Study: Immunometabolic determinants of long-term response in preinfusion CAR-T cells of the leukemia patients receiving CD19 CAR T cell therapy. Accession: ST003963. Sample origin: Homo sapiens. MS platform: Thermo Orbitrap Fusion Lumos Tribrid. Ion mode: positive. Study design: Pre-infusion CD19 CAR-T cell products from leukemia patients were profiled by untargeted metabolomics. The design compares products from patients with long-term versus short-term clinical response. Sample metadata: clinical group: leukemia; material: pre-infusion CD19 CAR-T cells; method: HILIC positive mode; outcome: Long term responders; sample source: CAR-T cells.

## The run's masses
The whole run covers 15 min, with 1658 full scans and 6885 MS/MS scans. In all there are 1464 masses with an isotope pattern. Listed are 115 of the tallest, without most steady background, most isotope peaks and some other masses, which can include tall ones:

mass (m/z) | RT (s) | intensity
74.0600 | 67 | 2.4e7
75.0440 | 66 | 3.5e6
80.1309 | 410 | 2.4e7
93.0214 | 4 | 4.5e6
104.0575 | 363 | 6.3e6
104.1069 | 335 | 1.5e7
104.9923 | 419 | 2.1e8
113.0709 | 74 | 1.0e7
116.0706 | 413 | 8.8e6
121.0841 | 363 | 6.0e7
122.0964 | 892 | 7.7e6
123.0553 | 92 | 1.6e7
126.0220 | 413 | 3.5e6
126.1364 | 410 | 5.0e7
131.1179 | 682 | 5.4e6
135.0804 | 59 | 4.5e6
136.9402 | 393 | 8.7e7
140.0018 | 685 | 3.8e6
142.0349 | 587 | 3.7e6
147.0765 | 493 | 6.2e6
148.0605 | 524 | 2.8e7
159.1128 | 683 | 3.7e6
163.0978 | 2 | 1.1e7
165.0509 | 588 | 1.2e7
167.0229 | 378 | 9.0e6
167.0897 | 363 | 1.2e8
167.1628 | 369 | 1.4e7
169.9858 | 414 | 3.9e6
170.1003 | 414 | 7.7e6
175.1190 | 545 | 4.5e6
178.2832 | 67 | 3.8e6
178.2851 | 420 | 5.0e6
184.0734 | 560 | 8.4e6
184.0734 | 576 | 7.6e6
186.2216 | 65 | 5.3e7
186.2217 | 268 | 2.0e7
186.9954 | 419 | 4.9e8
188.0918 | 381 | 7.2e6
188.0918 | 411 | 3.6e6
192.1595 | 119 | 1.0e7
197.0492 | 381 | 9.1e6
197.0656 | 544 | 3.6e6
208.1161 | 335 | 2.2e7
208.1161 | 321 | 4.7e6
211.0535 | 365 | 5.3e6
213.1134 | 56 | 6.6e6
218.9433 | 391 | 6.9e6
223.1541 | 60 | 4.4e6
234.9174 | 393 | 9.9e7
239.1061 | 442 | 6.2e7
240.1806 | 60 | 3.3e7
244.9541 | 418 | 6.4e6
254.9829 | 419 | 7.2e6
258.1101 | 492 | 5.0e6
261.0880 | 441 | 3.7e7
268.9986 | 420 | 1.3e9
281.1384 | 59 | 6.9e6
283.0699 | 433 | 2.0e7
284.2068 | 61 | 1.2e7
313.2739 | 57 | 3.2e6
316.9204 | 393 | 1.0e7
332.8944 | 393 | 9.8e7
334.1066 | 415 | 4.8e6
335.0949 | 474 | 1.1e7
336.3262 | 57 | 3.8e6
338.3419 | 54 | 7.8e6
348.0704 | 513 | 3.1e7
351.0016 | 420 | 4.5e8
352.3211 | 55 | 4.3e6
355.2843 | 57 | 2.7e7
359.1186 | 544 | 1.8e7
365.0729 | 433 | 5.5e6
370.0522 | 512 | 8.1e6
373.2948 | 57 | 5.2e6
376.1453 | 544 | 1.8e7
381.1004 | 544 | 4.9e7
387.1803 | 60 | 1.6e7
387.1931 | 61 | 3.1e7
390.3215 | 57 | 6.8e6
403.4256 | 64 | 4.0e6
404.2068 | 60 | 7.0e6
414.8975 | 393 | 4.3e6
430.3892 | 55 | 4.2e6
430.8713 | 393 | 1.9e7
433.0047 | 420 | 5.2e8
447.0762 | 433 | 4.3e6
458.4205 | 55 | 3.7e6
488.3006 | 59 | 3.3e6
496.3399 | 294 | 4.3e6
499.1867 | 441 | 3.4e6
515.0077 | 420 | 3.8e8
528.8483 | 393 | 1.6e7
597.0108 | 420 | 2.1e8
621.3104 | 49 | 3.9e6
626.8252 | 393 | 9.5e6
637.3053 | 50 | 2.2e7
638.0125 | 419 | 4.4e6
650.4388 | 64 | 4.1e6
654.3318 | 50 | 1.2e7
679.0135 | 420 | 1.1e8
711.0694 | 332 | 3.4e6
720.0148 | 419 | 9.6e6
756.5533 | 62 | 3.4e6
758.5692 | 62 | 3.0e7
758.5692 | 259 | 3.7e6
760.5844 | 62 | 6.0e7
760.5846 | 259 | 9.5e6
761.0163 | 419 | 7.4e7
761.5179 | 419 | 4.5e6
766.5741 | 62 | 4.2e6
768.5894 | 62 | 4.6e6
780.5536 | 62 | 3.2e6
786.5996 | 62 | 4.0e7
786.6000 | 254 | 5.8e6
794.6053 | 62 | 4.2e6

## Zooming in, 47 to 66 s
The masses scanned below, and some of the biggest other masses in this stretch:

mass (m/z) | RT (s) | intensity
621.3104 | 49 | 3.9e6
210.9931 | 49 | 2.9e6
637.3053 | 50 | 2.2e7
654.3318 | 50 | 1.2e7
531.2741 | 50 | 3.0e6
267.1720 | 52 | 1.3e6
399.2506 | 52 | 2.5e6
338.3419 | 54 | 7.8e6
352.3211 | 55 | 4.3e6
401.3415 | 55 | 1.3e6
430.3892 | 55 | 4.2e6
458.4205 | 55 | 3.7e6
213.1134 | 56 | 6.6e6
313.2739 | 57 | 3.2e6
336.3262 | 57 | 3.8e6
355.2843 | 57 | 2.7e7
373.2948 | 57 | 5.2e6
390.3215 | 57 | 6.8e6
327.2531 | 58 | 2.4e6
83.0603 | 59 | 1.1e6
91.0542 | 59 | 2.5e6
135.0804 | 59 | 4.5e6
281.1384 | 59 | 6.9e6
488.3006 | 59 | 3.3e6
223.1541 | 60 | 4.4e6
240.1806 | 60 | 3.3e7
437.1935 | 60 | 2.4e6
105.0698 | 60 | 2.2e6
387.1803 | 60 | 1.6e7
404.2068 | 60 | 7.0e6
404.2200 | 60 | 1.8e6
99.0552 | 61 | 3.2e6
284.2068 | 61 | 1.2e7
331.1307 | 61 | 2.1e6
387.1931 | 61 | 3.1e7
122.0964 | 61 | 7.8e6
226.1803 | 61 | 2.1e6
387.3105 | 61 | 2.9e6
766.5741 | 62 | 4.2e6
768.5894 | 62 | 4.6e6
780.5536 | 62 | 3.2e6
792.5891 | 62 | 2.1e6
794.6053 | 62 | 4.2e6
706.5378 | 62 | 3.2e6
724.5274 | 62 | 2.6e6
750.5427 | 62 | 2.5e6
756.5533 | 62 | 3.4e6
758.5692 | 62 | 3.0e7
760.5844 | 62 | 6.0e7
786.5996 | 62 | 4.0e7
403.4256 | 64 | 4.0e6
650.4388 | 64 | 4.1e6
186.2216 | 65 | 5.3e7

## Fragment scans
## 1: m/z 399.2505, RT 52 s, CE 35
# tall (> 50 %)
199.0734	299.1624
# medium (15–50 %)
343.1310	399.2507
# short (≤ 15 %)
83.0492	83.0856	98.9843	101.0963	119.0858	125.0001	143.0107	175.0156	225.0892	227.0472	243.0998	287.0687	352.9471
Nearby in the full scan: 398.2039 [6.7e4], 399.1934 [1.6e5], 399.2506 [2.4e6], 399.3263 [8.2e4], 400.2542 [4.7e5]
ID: [M+H]+ of C18H39O7P; probably Tri(butoxyethyl)phosphate, CCCCOCCOP(=O)(OCCOCCCC)OCCOCCCC or a near isomer. Confidence 0.86. Class: Organic phosphoric acids and derivatives.
Peaks:
399.2507: C18H40O7P+ precursor
299.1624: C12H28O6P+
199.0734: C6H16O5P+
143.0107: C2H8O5P+
125.0001: C2H6O4P+
119.0858: C9H11+
101.0963: C6H13O+
98.9843: H4O4P+
83.0856: C6H11+
83.0492: C5H7O+
Chance of each structure for C18H39O7P [M+H]+:
Tri(butoxyethyl)phosphate, CCCCOCCOP(=O)(OCCOCCCC)OCCOCCCC (44%)
something else (56%)

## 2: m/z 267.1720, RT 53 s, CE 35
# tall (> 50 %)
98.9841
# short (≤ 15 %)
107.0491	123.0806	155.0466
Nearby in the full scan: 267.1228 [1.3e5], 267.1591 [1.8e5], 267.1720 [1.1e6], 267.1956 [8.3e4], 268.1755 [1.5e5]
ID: [M+H]+ of C12H27O4P, probably Tributyl phosphate, CCCCOP(=O)(OCCCC)OCCCC. Confidence 0.89. Class: Organic phosphoric acids and derivatives.
Peaks:
155.0466: C4H12O4P+
107.0491: C7H7O+
98.9841: H4O4P+
Chance of each structure for C12H27O4P [M+H]+:
Tributyl phosphate, CCCCOP(=O)(OCCCC)OCCCC (89%)
something else (11%)

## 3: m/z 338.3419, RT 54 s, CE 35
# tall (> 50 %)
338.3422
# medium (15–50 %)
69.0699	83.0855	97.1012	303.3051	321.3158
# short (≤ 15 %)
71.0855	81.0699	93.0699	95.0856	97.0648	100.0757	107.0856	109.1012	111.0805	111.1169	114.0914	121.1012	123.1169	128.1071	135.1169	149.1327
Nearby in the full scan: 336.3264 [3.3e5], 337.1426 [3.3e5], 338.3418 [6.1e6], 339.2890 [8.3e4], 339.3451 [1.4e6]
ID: C22H44NO+; most likely C22H43NO as [M+H]+. No structure assigned. Confidence 0.97. Class: Fatty Acyls.
Peaks:
338.3422: C22H44NO+ precursor
321.3158: C22H41O+ (NH3 lost)
303.3051: C22H39+ (H2O + NH3 lost)
149.1327: C11H17+
135.1169: C10H15+
128.1071: C7H14NO+
123.1169: C9H15+
121.1012: C9H13+
114.0914: C6H12NO+
111.1169: C8H15+
111.0805: C7H11O+
109.1012: C8H13+
107.0856: C8H11+
100.0757: C5H10NO+
97.1012: C7H13+
97.0648: C6H9O+
95.0856: C7H11+
93.0699: C7H9+
83.0855: C6H11+
81.0699: C6H9+
71.0855: C5H11+
69.0699: C5H9+

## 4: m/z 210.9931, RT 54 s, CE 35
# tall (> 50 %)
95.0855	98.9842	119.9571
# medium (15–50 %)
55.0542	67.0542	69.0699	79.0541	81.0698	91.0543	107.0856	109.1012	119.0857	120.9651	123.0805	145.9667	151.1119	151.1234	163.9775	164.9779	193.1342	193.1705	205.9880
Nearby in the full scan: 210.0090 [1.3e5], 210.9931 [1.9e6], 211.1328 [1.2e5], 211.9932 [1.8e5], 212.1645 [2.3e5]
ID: Likely inorganic or metal-containing ion. A better scan would help confirm this. Confidence 0.78.

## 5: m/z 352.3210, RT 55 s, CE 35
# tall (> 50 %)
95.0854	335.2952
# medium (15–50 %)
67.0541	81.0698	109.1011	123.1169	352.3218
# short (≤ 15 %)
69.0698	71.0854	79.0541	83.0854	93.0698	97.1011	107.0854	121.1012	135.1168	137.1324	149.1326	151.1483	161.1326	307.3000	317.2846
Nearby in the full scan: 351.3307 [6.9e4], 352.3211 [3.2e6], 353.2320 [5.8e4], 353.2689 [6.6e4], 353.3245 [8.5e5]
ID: C22H42NO2+; most likely C22H38O2 as [M+NH4]+. No structure assigned. Confidence 0.77.
Peaks:
352.3218: C22H42NO2+ precursor
335.2952: C22H39O2+ (NH3 lost)
317.2846: C22H37O+ (H2O + NH3 lost)
307.3000: C21H39O+ (CH3NO lost)
161.1326: C12H17+
151.1483: C11H19+
149.1326: C11H17+
137.1324: C10H17+
135.1168: C10H15+
123.1169: C9H15+
121.1012: C9H13+
109.1011: C8H13+
107.0854: C8H11+
97.1011: C7H13+
95.0854: C7H11+
93.0698: C7H9+
83.0854: C6H11+
81.0698: C6H9+
79.0541: C6H7+
71.0854: C5H11+
69.0698: C5H9+
67.0541: C5H7+

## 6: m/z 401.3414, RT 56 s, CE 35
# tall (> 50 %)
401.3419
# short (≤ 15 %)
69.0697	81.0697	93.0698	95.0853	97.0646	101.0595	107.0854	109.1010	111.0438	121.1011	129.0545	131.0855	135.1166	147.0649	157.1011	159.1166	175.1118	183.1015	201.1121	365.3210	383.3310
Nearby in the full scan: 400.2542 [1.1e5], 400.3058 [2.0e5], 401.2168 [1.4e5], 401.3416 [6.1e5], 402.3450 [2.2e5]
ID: C27H45O2+; most likely C27H44O2 as [M+H]+. No structure assigned. Confidence 0.87. Class: Steroids and steroid derivatives.
Peaks:
401.3419: C27H45O2+ precursor
383.3310: C27H43O+ (H2O lost)
365.3210: C27H41+ (2 H2O lost)
175.1118: C12H15O+
159.1166: C12H15+
157.1011: C12H13+
135.1166: C10H15+
131.0855: C10H11+
121.1011: C9H13+
111.0438: C6H7O2+
109.1010: C8H13+
107.0854: C8H11+
101.0595: C5H9O2+
97.0646: C6H9O+
95.0853: C7H11+
93.0698: C7H9+
81.0697: C6H9+
69.0697: C5H9+
Chance of each structure for C27H44O2 [M+H]+:
CC(C)CCCC(C)C1CCC2C3CC(O)C4CC(=O)C=CC4(C)C3CCC12C (18%)
7-Oxocholesterol, CC(C)CCCC(C)C1CCC2C3C(=O)C=C4CC(O)CCC4(C)C3CCC12C (17%)
CCCCCCCCC1CCC2C3C(=O)C=C4CC(O)CCC4(C)C3CCC12C (7%)
CC(C)CCCC(C)C1CCC2C3CCC4C(O)C(=O)C=CC4(C)C3CCC12C (3%)
something else (55%)

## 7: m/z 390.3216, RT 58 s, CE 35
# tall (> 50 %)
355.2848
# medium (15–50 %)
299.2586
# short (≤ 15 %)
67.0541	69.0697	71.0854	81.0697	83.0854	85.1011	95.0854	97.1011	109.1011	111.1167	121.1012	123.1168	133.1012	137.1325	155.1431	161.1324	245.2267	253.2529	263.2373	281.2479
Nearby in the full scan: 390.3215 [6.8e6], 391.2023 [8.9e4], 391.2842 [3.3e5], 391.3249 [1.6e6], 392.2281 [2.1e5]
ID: Likely the lipid MG 18:1;O (C21H40O5, [M+NH4]+). Confidence 0.74.
Peaks:
355.2848: C21H39O4+ (H2O + NH3 lost)
299.2586: C18H35O3+ (C3H9NO2 lost)
281.2479: C18H33O2+
263.2373: C18H31O+
245.2267: C18H29+
155.1431: C10H19O+
123.1168: C9H15+
109.1011: C8H13+
97.1011: C7H13+
95.0854: C7H11+
83.0854: C6H11+
81.0697: C6H9+
71.0854: C5H11+
69.0697: C5H9+
67.0541: C5H7+

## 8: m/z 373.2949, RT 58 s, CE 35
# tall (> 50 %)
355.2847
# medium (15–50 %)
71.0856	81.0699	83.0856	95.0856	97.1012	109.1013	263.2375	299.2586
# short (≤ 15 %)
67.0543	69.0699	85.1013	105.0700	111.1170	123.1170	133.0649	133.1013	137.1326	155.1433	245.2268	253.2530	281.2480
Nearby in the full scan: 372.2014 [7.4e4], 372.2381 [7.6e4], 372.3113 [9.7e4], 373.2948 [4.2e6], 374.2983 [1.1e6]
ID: Appears at about the same time as scan 7, and together they fit one molecule, C21H40O5, as [M+NH4]+ there and [M+H]+ here. A weak lead: MG 18:1;O, C21H40O5, [M+H]+. Confidence 0.68.
Peaks:
355.2847: C21H39O4+ (H2O lost)
299.2586: C18H35O3+ (C3H6O2 lost)
281.2480: C18H33O2+ (C3H8O3 lost)
263.2375: C18H31O+
253.2530: C17H33O+
245.2268: C18H29+
155.1433: C10H19O+
137.1326: C10H17+
133.1013: C10H13+
133.0649: C9H9O+
123.1170: C9H15+
111.1170: C8H15+
109.1013: C8H13+
105.0700: C8H9+
97.1012: C7H13+
95.0856: C7H11+
85.1013: C6H13+
83.0856: C6H11+
81.0699: C6H9+
71.0856: C5H11+
69.0699: C5H9+
67.0543: C5H7+

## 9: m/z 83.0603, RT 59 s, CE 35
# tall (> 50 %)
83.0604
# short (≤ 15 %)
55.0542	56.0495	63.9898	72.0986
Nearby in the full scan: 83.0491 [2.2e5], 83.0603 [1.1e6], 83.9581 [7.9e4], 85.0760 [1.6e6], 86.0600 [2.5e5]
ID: C4H7N2+; most likely C4H6N2 as [M+H]+. No structure assigned. A better scan would help confirm this. Confidence 0.86.
Peaks:
83.0604: C4H7N2+ precursor
56.0495: C3H6N+ (HCN lost)
Chance of each structure for C4H6N2 [M+H]+:
Fomepizole, Cc1cn[nH]c1 (31%)
4-methylimidazole, Cc1cnc[nH]1 (5%)
N-methylpyrazole, Cn1cccn1 (3%)
5-methyl-1H-pyrazole, Cc1ccn[nH]1 (3%)
1-Methylimidazole, Cn1ccnc1 (3%)
something else (55%)

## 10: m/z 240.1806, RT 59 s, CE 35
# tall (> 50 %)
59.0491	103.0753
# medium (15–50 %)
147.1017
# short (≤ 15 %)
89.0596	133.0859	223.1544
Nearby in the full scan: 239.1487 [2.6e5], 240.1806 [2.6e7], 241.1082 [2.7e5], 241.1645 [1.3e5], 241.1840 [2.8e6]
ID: [M+NH4]+ of C10H22O5; best candidate, uncertain: Tetraglyme, COCCOCCOCCOCCOC. Confidence 0.61. Class: Organooxygen compounds.
Peaks:
223.1544: C10H23O5+ (NH3 lost)
147.1017: C7H15O3+
103.0753: C5H11O2+
59.0491: C3H7O+
Chance of each structure for C10H22O5 [M+NH4]+:
Tetraglyme, COCCOCCOCCOCCOC (61%)
something else (39%)

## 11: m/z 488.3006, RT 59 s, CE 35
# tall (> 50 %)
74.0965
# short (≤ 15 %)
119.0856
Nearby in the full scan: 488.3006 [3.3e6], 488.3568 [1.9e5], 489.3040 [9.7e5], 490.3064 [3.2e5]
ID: Ion formula probably C28H42NO6+. Confidence 0.73.
Peaks:
119.0856: C9H11+
74.0965: C4H12N+

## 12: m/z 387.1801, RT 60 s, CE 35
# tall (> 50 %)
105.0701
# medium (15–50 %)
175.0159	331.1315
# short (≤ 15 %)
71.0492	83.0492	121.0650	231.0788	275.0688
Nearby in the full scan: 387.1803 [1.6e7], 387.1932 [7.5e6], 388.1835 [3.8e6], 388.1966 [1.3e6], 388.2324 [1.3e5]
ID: [M+H]+ of C22H26O6; best candidate, uncertain: Cc1ccc(C2OC3COC(c4ccc(C)cc4)OC3C(C(O)CO)O2)cc1. Confidence 0.50.
Peaks:
105.0701: C8H9+
83.0492: C5H7O+
Chance of each structure for C22H26O6 [M+H]+:
Cc1ccc(C2OC3COC(c4ccc(C)cc4)OC3C(C(O)CO)O2)cc1 (50%)
Cc1ccc(C2OCC(C(O)C(O)C3COC(c4ccc(C)cc4)O3)O2)cc1 (5%)
something else (45%)

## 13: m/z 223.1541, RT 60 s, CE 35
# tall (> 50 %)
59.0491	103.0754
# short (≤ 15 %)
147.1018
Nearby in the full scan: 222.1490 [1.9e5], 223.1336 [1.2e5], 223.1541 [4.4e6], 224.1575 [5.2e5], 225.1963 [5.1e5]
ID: Comes out with scan 10, and the two masses fit one molecule, C10H22O5, as [M+NH4]+ there and [M+H]+ here. [M+H]+ of C10H22O5, probably Tetraglyme, COCCOCCOCCOCCOC. Confidence 0.78.
Peaks:
103.0754: C5H11O2+ (*CCOCCOC)
59.0491: C3H7O+
Chance of each structure for C10H22O5 [M+H]+:
Tetraglyme, COCCOCCOCCOCCOC (78%)
something else (22%)

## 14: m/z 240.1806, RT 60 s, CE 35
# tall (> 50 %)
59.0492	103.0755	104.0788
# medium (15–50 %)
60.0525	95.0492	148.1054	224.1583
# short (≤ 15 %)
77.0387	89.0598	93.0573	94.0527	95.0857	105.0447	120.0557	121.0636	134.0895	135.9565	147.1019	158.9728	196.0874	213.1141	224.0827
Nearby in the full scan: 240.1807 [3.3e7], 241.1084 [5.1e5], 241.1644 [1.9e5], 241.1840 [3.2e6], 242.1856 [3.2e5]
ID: Comes out with scan 13, and together they fit one molecule, C10H22O5, as [M+H]+ there and [M+NH4]+ here. Best structure, with high confidence: Tetraglyme, COCCOCCOCCOCCOC (C10H22O5, [M+NH4]+). Confidence 0.96. Class: Organooxygen compounds.
Peaks:
147.1019: C7H15O3+ (*CCOCCOCCOC)
103.0755: C5H11O2+ (*CCOCCOC)
95.0492: C6H7O+
77.0387: C6H5+
59.0492: C3H7O+
Chance of each structure for C10H22O5 [M+NH4]+:
Tetraglyme, COCCOCCOCCOCCOC (96%)
something else (4%)

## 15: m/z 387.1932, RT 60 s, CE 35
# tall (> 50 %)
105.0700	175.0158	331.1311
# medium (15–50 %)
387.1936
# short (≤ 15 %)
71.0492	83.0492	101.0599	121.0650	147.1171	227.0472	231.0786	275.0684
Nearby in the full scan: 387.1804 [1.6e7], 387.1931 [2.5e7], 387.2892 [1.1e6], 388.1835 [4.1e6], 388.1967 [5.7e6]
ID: Losses from the precursor: C4H8 to 331.1311. Candidate ion formulas, none certain: C19H32O6P+, score 0.80; C24H28NaO3+, score 0.11. The first would be C19H31O6P as [M+H]+. If C19H32O6P+: assigned ions: 331.1311 C15H24O6P+, 275.0684 C11H16O6P+, 231.0786 C10H16O4P+, 227.0472 C10H12O4P+, 175.0158 C6H8O4P+, 105.0700 C8H9+, 101.0599 C5H9O2+, 83.0492 C5H7O+, 71.0492 C4H7O+. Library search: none.

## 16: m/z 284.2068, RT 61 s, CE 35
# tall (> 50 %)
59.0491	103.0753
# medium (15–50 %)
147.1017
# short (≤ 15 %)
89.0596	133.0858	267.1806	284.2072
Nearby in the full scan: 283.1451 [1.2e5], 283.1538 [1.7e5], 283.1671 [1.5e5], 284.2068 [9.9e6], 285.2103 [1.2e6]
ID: [M+NH4]+ of C12H26O6; probably 2,5,8,11,14,17-Hexaoxaoctadecane, COCCOCCOCCOCCOCCOC or a near isomer. Confidence 0.88. Class: Organooxygen compounds.
Peaks:
284.2072: C12H30NO6+ precursor
267.1806: C12H27O6+ (NH3 lost)
147.1017: C7H15O3+
133.0858: C6H13O3+
103.0753: C5H11O2+
59.0491: C3H7O+
Chance of each structure for C12H26O6 [M+NH4]+:
2,5,8,11,14,17-Hexaoxaoctadecane, COCCOCCOCCOCCOCCOC (45%)
something else (55%)

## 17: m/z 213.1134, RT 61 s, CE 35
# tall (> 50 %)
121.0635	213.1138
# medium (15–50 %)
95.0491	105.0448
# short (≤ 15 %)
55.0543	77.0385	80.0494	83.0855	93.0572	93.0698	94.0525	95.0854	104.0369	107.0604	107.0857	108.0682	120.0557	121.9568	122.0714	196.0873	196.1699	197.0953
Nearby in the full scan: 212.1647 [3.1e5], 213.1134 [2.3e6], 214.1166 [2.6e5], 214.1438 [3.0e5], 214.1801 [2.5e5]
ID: C12H12N4, seen as [M+H]+. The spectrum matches Chrysoidine G, Nc1ccc(N=Nc2ccccc2)c(N)c1 (MSI level 2).
Peaks:
213.1138: C12H13N4+ precursor
196.0873: C12H10N3+ (NH3 lost)
122.0714: C6H8N3+ (C6H5N lost)
121.0635: C6H7N3+•
120.0557: C6H6N3+ (C6H7N lost)
108.0682: C6H8N2+•
107.0604: C6H7N2+
105.0448: C6H5N2+
94.0525: C5H6N2+•
93.0572: C6H7N+•
80.0494: C5H6N+
77.0385: C6H5+ phenyl

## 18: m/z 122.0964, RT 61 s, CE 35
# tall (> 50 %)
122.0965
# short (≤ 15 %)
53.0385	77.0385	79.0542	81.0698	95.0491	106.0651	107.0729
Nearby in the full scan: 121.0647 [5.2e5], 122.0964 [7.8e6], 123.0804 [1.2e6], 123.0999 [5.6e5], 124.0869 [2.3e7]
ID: C8H12N+; most likely C8H11N as [M+H]+. No structure assigned. Confidence 0.99. Class: Pyridines and derivatives.
Peaks:
122.0965: C8H12N+ precursor
107.0729: C7H9N+•
106.0651: C7H8N+ (CH4 lost)
81.0698: C6H9+ (C2H3N lost)
79.0542: C6H7+ (C2H5N lost)
77.0385: C6H5+ (C2H7N lost)
53.0385: C4H5+ (C4H7N lost)
Chance of each structure for C8H11N [M+H]+:
2,4,6-Trimethylpyridine, Cc1cc(C)nc(C)c1 (40%)
2,3,6-trimethylpyridine, Cc1ccc(C)c(C)n1 (6%)
something else (54%)

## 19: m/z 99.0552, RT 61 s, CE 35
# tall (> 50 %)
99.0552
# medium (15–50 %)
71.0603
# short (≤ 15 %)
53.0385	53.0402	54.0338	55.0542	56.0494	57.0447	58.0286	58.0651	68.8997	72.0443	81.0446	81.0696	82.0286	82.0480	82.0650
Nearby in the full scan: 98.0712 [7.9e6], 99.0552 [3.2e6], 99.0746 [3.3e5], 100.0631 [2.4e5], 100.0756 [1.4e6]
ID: C4H7N2O+; most likely C4H6N2O as [M+H]+. No structure assigned. Confidence 0.93.
Peaks:
99.0552: C4H7N2O+ precursor
82.0286: C4H4NO+ (NH3 lost)
81.0446: C4H5N2+ (H2O lost)
72.0443: C3H6NO+ (HCN lost)
71.0603: C3H7N2+ (CO lost)
58.0286: C2H4NO+ (C2H3N lost)
57.0447: C2H5N2+ (C2H2O lost)
56.0494: C3H6N+ (HNCO lost)
54.0338: C3H4N+ (CH3NO lost)

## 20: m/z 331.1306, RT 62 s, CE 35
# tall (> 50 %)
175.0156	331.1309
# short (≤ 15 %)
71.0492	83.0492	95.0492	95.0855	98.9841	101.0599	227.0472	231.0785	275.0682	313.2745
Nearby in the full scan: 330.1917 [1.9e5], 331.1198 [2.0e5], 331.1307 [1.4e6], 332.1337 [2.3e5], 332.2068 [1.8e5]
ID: Losses from the precursor: C4H8 to 275.0682. Candidate ion formulas, none certain: C15H24O6P+, score 0.79; C20H20NaO3+, score 0.11. The first would be C15H23O6P as [M+H]+. If C15H24O6P+: assigned product ions: 275.0682 C11H16O6P+, 231.0785 C10H16O4P+, 227.0472 C10H12O4P+, 175.0156 C6H8O4P+, 101.0599 C5H9O2+, 83.0492 C5H7O+, 71.0492 C4H7O+. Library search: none.

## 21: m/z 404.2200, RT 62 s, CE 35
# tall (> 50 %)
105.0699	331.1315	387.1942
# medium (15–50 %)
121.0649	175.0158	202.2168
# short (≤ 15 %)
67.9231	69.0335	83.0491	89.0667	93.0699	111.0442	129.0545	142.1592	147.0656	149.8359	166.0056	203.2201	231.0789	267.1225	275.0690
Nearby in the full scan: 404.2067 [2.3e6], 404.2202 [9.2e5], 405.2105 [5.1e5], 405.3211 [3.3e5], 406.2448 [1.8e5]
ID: Losses from the precursor: NH3 to 387.1942. By mass alone: 147.0656 C6H11O4+, 142.1592 C9H20N+, 121.0649 C8H9O+, 105.0699 C8H9+, 93.0699 C7H9+, 83.0491 C5H7O+, 69.0335 C4H5O+. Candidate ion formulas, none certain: C19H35NO6P+, score 0.18. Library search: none. The spectrum may be mixed.

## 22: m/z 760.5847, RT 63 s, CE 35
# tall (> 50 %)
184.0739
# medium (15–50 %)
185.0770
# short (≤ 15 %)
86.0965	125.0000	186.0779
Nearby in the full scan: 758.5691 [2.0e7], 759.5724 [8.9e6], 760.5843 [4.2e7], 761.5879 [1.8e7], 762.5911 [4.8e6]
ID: Lipid: PC 34:1 (C42H82NO8P, [M+H]+). Sum composition; the individual chains are not resolved.
Peaks:
184.0739: C5H15NO4P+
125.0000: C2H6O4P+
86.0965: C5H12N+

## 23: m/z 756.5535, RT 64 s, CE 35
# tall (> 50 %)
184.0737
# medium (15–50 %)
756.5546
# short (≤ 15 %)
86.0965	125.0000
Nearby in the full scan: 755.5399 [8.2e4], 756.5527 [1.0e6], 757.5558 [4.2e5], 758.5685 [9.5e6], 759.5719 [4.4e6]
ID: C42H79NO8P+; most likely C42H78NO8P as [M+H]+. No structure assigned. Confidence 0.93. Class: Glycerophospholipids.
Peaks:
756.5546: C42H79NO8P+ precursor
184.0737: C5H15NO4P+
125.0000: C2H6O4P+
86.0965: C5H12N+

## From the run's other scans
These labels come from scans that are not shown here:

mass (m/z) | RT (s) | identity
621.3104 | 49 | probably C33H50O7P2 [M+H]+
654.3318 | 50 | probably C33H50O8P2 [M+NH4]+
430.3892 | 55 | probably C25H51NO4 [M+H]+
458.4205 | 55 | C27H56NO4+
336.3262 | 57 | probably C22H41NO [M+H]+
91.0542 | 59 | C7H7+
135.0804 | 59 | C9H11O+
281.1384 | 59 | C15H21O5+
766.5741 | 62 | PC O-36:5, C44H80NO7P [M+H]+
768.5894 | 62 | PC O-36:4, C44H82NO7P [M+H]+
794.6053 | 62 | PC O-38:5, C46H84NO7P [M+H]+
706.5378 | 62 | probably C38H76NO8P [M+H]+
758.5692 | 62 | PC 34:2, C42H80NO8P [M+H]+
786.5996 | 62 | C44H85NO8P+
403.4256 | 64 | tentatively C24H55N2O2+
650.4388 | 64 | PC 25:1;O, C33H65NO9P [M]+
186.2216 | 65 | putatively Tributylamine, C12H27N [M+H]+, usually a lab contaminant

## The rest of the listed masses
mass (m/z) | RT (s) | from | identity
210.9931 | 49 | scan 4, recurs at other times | probably an inorganic or metal-containing ion (perhaps background, or a peak's tail)
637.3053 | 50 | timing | probably [M+H]+ of the molecule that gives 654.3318 (C33H50O8P2)
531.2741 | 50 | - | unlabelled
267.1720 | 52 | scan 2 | likely Tributyl phosphate, C12H27O4P [M+H]+, usually a lab contaminant
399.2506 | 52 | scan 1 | likely Tri(butoxyethyl)phosphate or an isomer, C18H39O7P [M+H]+, usually a lab contaminant
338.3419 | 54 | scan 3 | probably C22H43NO [M+H]+
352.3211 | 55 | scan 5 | probably C22H38O2 [M+NH4]+
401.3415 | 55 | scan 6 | probably C27H44O2 [M+H]+
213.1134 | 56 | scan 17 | putatively Chrysoidine G, C12H12N4 [M+H]+
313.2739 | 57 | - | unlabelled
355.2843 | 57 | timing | probably [M+H-H2O]+ of the molecule that gives 390.3215 (likely MG 18:1;O)
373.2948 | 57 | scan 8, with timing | probably [M+H]+ of the molecule that gives 390.3215 (likely MG 18:1;O)
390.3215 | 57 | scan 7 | likely MG 18:1;O, C21H40O5 [M+NH4]+
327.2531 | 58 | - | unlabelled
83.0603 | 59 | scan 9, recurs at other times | probably C4H6N2 [M+H]+ (perhaps background, or a peak's tail)
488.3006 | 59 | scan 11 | tentatively C28H42NO6+
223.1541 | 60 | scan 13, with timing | probably [M+H]+ of the molecule that gives 240.1806 (Tetraglyme), usually a lab contaminant
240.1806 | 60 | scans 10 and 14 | Tetraglyme, C10H22O5 [M+NH4]+, usually a lab contaminant
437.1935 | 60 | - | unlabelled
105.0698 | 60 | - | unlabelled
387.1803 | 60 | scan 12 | tentatively Cc1ccc(C2OC3COC(c4ccc(C)cc4)OC3C(C(O)CO)O2)cc1, C22H26O6 [M+H]+
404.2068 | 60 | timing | probably [M+NH4]+ of the molecule that gives 387.1803 (C22H26O6)
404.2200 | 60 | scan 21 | unlabelled
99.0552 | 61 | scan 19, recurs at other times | probably C4H6N2O [M+H]+ (perhaps background, or a peak's tail)
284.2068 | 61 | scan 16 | likely 2,5,8,11,14,17-Hexaoxaoctadecane or an isomer, C12H26O6 [M+NH4]+, usually a lab contaminant
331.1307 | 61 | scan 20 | unlabelled
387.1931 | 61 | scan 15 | unlabelled
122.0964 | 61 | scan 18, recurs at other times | probably C8H11N [M+H]+ (perhaps background, or a peak's tail)
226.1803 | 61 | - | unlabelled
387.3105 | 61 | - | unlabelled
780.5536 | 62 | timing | probably [M+Na]+ of the molecule that gives 758.5692 (PC 34:2)
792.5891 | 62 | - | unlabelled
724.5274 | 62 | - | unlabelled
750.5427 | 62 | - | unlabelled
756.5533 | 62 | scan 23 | probably C42H78NO8P [M+H]+
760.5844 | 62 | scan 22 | PC 34:1, C42H82NO8P [M+H]+

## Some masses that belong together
- At 50 s, 2 masses probably come from one molecule, C33H50O8P2: 654.3318 [M+NH4]+ and 637.3053 [M+H]+.
- At 57 s, 3 masses probably come from one molecule, likely MG 18:1;O (C21H40O5): 390.3215 [M+NH4]+, 373.2948 [M+H]+ and 355.2843 [M+H-H2O]+.
- At 60 s, 2 masses probably come from one molecule, Tetraglyme (C10H22O5), usually a lab contaminant: 240.1806 [M+NH4]+ and 223.1541 [M+H]+.
- At 60 s, 2 masses probably come from one molecule, tentatively Cc1ccc(C2OC3COC(c4ccc(C)cc4)OC3C(C(O)CO)O2)cc1 (C22H26O6): 387.1803 [M+H]+ and 404.2068 [M+NH4]+.
- At 62 s, 2 masses probably come from one molecule, PC 34:2 (C42H80NO8P): 758.5692 [M+H]+ and 780.5536 [M+Na]+.